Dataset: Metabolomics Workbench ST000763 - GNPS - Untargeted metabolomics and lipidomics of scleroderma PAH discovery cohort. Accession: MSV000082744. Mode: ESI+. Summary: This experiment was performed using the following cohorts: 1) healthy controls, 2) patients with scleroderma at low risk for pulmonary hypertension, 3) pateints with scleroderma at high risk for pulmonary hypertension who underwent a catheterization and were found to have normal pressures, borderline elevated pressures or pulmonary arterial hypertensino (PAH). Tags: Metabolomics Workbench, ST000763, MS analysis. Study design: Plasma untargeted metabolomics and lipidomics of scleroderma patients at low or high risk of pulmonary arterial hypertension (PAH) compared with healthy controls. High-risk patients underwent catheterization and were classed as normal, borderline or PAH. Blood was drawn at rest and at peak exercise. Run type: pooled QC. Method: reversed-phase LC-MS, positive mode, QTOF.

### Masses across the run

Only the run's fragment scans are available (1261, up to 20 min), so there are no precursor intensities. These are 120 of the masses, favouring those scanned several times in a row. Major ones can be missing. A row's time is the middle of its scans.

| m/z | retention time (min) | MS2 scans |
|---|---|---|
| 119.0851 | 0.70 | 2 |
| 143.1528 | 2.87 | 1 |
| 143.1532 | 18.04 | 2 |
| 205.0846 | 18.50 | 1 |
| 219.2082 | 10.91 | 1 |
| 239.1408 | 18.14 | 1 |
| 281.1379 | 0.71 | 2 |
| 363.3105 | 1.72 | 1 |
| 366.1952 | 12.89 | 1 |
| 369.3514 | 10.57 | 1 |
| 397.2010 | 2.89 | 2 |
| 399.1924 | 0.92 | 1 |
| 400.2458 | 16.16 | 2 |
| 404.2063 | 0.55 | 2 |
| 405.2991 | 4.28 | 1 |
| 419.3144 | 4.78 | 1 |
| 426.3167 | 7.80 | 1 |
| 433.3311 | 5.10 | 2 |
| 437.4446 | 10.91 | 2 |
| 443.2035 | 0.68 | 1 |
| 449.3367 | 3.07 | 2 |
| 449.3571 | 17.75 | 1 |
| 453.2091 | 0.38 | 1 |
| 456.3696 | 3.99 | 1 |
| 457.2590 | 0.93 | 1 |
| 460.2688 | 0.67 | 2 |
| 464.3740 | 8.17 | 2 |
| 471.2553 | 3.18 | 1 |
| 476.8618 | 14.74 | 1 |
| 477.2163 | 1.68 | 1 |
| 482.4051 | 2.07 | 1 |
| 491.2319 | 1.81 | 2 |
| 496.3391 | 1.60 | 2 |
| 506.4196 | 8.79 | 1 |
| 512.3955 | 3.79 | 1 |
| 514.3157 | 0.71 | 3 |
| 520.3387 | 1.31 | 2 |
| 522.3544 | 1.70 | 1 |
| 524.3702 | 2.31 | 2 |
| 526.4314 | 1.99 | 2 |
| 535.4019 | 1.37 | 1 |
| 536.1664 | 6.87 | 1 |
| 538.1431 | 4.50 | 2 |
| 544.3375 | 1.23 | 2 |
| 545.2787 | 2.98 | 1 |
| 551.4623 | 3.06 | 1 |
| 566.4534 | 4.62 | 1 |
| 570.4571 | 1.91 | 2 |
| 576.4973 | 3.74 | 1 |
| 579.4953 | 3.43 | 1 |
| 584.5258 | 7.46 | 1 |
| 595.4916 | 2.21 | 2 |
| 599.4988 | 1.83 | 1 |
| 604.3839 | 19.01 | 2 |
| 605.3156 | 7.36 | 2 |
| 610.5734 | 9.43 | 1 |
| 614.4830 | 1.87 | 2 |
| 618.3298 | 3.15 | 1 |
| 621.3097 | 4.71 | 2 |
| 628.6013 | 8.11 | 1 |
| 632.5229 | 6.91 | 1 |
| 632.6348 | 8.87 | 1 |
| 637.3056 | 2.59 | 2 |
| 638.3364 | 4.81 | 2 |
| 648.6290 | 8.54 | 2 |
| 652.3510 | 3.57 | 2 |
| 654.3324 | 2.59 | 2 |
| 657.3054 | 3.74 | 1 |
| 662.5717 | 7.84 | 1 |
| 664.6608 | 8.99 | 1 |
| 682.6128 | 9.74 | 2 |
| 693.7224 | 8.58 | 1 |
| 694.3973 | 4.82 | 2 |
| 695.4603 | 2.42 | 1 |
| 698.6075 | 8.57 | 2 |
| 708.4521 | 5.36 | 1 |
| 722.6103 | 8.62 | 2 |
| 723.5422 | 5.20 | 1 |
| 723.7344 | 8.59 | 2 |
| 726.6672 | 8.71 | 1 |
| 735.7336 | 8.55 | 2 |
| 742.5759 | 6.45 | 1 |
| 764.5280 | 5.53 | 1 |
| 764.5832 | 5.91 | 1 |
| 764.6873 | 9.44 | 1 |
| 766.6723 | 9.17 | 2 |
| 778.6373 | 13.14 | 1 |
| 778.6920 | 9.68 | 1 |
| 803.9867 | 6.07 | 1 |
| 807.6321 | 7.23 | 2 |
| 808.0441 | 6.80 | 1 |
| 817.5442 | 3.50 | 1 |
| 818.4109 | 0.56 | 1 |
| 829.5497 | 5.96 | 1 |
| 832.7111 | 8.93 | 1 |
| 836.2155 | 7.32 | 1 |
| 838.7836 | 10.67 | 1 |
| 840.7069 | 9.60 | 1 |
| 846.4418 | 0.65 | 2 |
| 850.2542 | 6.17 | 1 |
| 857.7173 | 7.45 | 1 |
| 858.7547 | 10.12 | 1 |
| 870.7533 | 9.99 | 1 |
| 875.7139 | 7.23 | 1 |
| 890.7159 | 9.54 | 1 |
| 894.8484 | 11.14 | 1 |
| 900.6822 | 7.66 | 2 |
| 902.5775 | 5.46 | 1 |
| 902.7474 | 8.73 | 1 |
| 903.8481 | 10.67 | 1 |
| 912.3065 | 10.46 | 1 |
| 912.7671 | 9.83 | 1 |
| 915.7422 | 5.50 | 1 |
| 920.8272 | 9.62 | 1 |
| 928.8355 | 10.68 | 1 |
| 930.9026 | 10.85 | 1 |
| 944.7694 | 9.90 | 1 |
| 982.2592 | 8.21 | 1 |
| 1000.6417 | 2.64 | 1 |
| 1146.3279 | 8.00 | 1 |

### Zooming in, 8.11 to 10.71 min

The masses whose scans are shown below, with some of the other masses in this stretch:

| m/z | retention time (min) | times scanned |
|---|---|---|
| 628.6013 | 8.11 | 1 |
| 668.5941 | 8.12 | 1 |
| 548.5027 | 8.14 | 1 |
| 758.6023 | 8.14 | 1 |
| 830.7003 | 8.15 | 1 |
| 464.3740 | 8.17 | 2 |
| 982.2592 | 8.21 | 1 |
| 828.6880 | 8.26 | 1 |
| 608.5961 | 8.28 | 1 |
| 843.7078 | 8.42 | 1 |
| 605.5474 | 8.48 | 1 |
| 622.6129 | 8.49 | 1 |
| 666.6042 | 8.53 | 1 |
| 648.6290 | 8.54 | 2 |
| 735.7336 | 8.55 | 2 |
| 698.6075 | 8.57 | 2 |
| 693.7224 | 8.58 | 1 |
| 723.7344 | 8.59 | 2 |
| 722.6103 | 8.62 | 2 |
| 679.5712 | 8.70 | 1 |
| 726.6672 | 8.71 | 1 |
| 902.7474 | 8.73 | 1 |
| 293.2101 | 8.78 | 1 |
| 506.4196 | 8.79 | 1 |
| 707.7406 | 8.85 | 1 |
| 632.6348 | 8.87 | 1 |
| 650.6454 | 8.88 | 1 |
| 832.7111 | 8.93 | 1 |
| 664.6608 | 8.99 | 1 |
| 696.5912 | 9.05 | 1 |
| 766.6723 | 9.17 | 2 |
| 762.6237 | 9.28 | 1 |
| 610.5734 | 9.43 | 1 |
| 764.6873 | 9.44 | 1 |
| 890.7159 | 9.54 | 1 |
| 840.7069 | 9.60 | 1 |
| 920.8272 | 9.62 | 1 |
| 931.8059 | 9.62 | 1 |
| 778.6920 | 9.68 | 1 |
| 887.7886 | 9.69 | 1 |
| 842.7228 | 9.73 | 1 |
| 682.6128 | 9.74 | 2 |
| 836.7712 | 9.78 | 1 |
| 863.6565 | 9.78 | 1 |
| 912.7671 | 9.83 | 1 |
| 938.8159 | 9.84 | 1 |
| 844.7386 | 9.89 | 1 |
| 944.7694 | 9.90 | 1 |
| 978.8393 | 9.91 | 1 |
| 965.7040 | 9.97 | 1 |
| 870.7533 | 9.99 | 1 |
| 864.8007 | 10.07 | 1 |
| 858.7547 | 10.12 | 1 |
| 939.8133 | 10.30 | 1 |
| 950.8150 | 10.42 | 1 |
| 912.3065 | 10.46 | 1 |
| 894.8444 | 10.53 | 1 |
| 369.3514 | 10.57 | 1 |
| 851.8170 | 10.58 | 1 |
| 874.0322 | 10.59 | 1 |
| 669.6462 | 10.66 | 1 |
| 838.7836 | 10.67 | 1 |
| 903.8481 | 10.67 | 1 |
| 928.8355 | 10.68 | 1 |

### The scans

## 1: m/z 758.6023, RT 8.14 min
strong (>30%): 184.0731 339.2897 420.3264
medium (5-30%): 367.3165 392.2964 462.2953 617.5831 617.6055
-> Ion formula C43H85NO7P+; adduct and structure open.
Peak assignments: 184.0731: C5H15NO4P+ | 339.2897: C21H39O3+ | 392.2964: C27H38NO+ | 420.3264: C22H47NO4P+

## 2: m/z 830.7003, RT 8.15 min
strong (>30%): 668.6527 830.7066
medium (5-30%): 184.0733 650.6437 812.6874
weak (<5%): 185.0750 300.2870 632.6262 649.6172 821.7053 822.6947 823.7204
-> Ion C48H96NO9+, likely [M+H]+ of C48H95NO9; structure open. Class: Sphingolipids.
Peak assignments: 650.6437: C42H84NO3+ | 668.6527: C42H86NO4+ | 830.7066: C48H96NO9+ precursor

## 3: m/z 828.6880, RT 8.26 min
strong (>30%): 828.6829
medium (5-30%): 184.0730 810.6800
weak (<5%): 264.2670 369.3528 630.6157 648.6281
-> HexCer 42:1;O3, C48H93NO9, [M+H]+ (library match). (hexosylceramide).
Peak assignments: 630.6157: C42H80NO2+

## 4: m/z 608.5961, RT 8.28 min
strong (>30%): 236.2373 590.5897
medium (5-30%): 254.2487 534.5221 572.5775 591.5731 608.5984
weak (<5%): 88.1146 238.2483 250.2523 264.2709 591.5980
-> Ion formula C39H78NO3+; adduct and structure open. Class: Sphingolipids.
Peak assignments: 236.2373: C16H30N+ | 254.2487: C16H32NO+ | 534.5221: C35H68NO2+ | 572.5775: C39H74NO+ | 590.5897: C39H76NO2+ | 591.5731: C39H75O3+ | 608.5984: C39H78NO3+ precursor

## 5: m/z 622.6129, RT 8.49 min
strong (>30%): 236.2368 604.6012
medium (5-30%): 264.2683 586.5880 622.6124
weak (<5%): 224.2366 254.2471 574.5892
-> A weak lead: Cer 40:1;O2, C40H79NO3, [M+H]+.
Peak assignments: 236.2368: C16H30N+ | 254.2471: C16H32NO+ | 264.2683: C18H34N+ | 604.6012: C40H78NO2+ | 622.6124: C40H80NO3+ precursor

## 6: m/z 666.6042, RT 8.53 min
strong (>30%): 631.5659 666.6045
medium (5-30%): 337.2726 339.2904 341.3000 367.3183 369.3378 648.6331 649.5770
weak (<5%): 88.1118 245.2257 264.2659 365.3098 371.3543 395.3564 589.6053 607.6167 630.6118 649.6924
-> diacylglycerol; DG 38:2; C41H76O5; [M+NH4]+.
Peak assignments: 337.2726: C21H37O3+ | 339.2904: C21H39O3+ | 369.3378: C23H45O3+ | 631.5659: C41H75O4+ | 649.5770: C41H77O5+ | 666.6045: C41H80NO5+ precursor

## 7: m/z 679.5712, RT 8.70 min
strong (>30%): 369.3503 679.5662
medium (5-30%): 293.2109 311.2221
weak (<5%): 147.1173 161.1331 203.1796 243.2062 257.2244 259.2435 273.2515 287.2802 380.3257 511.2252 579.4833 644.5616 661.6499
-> Ion formula C45H75O4+; adduct and structure open. Class: Steroids and steroid derivatives.
Peak assignments: 293.2109: C18H29O3+ | 311.2221: C18H31O4+ | 369.3503: C27H45+ | 679.5662: C45H75O4+ precursor

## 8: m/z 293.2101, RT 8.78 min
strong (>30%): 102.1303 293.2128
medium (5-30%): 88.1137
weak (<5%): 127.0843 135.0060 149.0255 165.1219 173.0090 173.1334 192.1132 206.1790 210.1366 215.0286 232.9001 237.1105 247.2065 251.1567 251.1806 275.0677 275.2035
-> Tentative composition C18H29O3+. The call may need more than this one scan.

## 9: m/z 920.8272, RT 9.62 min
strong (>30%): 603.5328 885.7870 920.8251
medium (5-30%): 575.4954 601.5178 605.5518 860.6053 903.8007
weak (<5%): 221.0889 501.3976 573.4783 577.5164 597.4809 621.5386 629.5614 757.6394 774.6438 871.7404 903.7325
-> Tentative composition C57H110NO7+.
Peak assignments: 603.5328: C39H71O4+ | 605.5518: C39H73O4+ | 885.7870: C57H105O6+ | 903.8007: C57H107O7+ | 920.8251: C57H110NO7+ precursor

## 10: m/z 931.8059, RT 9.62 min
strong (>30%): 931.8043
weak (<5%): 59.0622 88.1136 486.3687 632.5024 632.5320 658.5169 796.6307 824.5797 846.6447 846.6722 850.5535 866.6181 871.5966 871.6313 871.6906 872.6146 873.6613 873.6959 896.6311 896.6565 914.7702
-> Tentative composition C57H107N2O7+. Another ion of the same compound would help confirm this.

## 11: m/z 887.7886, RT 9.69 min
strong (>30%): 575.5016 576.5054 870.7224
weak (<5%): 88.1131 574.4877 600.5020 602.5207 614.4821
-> Ion formula C56H104NO6+; adduct and structure open. What was isolated is the M+1 isotope of that ion.

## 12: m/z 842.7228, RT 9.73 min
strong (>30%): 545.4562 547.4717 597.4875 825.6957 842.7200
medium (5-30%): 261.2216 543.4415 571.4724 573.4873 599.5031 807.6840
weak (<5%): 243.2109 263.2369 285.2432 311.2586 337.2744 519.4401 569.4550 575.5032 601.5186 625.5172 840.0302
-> Level 3: TG 50:5 | C53H92O6 | [M+NH4]+. Only the total of carbons and double bonds is known.
Peak assignments: 261.2216: C18H29O+ | 337.2744: C21H37O3+ | 543.4415: C35H59O4+ | 545.4562: C35H61O4+ | 547.4717: C35H63O4+ | 571.4724: C37H63O4+ | 573.4873: C37H65O4+ | 597.4875: C39H65O4+ | 599.5031: C39H67O4+ | 601.5186: C39H69O4+ | 807.6840: C53H91O5+ | 825.6957: C53H93O6+ | 842.7200: C53H96NO6+ precursor

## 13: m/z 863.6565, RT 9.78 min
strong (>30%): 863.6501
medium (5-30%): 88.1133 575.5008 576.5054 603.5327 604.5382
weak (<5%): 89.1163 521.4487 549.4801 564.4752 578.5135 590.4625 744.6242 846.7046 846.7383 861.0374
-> Comes out with scan 12, and together they fit one molecule, C53H92O6, as [M+NH4]+ there and [M+K]+ here. That would make the ion C53H92KO6+.
Peak assignments: 549.4801: C37H66K+ | 575.5008: C37H67O4+ | 576.5054: C39H69K+• | 603.5327: C39H71O4+ | 604.5382: C41H73K+• | 863.6501: C53H92KO6+ precursor

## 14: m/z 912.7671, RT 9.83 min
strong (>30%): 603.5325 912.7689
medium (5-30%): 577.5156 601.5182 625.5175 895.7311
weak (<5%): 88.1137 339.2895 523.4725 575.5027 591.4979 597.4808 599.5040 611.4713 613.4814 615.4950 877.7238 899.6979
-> Tentative composition C57H102NO7+.
Peak assignments: 339.2895: C21H39O3+ | 523.4725: C33H63O4+ | 575.5027: C37H67O4+ | 599.5040: C39H67O4+ | 601.5182: C39H69O4+ | 603.5325: C39H71O4+ | 613.4814: C39H65O5+ | 625.5175: C41H69O4+ | 877.7238: C57H97O6+ | 912.7689: C57H102NO7+ precursor

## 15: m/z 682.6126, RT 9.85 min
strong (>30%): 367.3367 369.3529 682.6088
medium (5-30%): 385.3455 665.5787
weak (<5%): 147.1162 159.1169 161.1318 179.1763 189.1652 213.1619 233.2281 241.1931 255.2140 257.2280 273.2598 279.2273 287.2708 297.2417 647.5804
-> Tentative formulas, best first: C45H80NO3+, score 0.88. Top candidate: [M+NH4]+ of C45H76O3. Assuming C45H80NO3+: peaks explained: 647.5804 C45H75O2+, 385.3455 C27H45O+, 369.3529 C27H45+, 367.3367 C27H43+, 297.2417 C18H33O3+, 159.1169 C12H15+.

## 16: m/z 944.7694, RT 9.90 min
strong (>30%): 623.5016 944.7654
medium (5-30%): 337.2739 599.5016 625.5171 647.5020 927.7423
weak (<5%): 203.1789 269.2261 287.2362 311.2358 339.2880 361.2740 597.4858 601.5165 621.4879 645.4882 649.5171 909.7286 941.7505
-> triacylglycerol; TG 58:10; C61H98O6; [M+NH4]+.
Peak assignments: 203.1789: C15H23+ | 269.2261: C20H29+ | 287.2362: C20H31O+ | 337.2739: C21H37O3+ | 597.4858: C39H65O4+ | 599.5016: C39H67O4+ | 623.5016: C41H67O4+ | 625.5171: C41H69O4+ | 645.4882: C43H65O4+ | 647.5020: C43H67O4+ | 649.5171: C43H69O4+ | 909.7286: C61H97O5+ | 927.7423: C61H99O6+ | 944.7654: C61H102NO6+ precursor

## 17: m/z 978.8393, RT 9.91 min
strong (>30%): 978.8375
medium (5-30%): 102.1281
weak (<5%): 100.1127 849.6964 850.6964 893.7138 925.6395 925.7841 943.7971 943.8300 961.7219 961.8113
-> Neutral losses: NH3 to 961.8113. Small ions: 102.1281 C6H16N+, 100.1127 C6H14N+.

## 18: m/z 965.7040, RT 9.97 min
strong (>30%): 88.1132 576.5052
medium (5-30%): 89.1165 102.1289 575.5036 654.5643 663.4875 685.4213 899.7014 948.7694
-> Appears at about the same time as scan 16, and the two masses fit one molecule, C61H98O6, as [M+NH4]+ there and [M+K]+ here. That would make the ion C61H98KO6+.

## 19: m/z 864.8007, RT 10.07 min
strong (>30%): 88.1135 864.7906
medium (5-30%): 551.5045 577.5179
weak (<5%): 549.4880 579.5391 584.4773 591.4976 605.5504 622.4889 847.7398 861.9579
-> Tentative composition C54H106NO6+. This scan alone may not settle the call.

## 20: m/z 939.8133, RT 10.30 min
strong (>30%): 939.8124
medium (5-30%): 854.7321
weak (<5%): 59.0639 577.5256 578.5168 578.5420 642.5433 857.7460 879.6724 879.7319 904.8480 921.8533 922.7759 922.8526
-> Tentative composition C60H108NO6+.

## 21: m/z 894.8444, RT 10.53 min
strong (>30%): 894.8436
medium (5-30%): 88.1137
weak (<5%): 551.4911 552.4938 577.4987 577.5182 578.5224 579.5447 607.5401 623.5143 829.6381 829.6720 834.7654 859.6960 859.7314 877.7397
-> Tentative composition C56H112NO6+. This scan alone may not settle the call.

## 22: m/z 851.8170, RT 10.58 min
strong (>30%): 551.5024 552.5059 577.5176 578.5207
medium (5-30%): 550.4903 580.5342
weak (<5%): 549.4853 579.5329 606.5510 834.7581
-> Tentative composition C53H107N2O5+. Another ion of the same compound would help confirm this.

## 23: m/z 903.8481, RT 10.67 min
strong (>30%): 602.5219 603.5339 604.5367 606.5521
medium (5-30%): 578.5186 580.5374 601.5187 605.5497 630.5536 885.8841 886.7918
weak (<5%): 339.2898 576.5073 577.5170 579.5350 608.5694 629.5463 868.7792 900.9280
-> Tentative composition C57H111N2O5+. Another ion of the same compound would help confirm this.

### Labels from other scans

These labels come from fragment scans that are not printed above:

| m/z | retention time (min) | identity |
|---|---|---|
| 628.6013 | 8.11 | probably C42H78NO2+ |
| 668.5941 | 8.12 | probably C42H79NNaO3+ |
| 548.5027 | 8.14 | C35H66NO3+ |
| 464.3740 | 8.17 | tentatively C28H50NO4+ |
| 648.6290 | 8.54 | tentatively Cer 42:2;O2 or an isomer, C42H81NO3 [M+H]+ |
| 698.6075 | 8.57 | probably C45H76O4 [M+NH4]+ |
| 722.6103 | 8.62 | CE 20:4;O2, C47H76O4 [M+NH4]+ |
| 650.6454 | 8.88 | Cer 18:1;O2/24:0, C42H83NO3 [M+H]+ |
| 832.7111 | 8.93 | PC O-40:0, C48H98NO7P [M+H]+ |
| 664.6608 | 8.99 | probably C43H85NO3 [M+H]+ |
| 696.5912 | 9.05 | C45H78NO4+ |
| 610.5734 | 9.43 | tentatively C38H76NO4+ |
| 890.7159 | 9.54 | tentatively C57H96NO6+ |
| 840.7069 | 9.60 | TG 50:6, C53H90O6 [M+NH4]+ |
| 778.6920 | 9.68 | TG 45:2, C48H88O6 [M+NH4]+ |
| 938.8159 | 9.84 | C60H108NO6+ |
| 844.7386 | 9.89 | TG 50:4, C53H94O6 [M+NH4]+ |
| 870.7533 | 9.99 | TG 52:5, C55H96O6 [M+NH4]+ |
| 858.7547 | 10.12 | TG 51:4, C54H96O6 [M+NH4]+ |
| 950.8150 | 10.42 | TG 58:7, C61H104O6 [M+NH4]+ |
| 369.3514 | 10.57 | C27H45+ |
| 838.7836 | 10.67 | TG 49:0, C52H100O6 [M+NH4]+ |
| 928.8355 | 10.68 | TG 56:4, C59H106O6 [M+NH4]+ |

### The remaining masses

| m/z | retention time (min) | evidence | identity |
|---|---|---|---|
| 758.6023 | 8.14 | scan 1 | C43H85NO7P+ |
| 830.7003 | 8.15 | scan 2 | probably C48H95NO9 [M+H]+ |
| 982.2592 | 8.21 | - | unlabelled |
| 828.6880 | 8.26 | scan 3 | putatively HexCer 42:1;O3, C48H93NO9 [M+H]+ |
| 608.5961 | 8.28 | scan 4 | C39H78NO3+ |
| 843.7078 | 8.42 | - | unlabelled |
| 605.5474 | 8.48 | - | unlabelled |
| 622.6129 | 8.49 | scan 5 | tentatively Cer 40:1;O2, C40H79NO3 [M+H]+ |
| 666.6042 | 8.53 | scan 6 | DG 38:2, C41H76O5 [M+NH4]+ |
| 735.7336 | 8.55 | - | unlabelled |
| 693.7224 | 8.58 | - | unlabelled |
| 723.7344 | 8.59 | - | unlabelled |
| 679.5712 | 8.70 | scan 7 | C45H75O4+ |
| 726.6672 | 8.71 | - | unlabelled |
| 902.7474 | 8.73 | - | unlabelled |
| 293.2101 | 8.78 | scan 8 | tentatively C18H29O3+ |
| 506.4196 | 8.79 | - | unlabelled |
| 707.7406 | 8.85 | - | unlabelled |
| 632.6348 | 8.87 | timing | probably [M+H-H2O]+ of the molecule that gives 650.6454 (Cer 18:1;O2/24:0) |
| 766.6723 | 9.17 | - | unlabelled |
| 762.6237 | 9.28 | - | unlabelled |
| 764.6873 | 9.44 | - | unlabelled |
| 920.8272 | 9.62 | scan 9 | tentatively C57H110NO7+ |
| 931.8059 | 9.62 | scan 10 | tentatively C57H107N2O7+ |
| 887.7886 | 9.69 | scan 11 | perhaps an isotope peak of C56H104NO6+ |
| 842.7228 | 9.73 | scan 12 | TG 50:5, C53H92O6 [M+NH4]+ |
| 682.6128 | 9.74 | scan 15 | unlabelled |
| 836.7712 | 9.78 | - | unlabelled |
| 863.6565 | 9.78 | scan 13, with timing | probably [M+K]+ of the molecule that gives 842.7228 (TG 50:5) |
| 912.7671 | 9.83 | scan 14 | tentatively C57H102NO7+ |
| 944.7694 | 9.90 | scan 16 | TG 58:10, C61H98O6 [M+NH4]+ |
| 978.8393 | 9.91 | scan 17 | unlabelled |
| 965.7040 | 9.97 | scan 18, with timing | probably [M+K]+ of the molecule that gives 944.7694 (TG 58:10) |
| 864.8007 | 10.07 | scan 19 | tentatively C54H106NO6+ |
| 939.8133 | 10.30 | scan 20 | perhaps an isotope peak of C60H108NO6+ |
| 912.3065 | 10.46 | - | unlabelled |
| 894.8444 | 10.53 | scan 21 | tentatively C56H112NO6+ |
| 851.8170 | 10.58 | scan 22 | tentatively C53H107N2O5+ |
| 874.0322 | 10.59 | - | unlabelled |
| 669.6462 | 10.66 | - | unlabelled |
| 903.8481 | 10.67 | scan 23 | tentatively C57H111N2O5+ |

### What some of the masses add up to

- At 8.88 min, 2 masses probably come from one molecule, Cer 18:1;O2/24:0 (C42H83NO3): 650.6454 [M+H]+ and 632.6348 [M+H-H2O]+.
- At 9.73 min, 2 masses probably come from one molecule, TG 50:5 (C53H92O6): 842.7228 [M+NH4]+ and 863.6565 [M+K]+.
- At 9.90 min, 2 masses probably come from one molecule, TG 58:10 (C61H98O6): 944.7694 [M+NH4]+ and 965.7040 [M+K]+.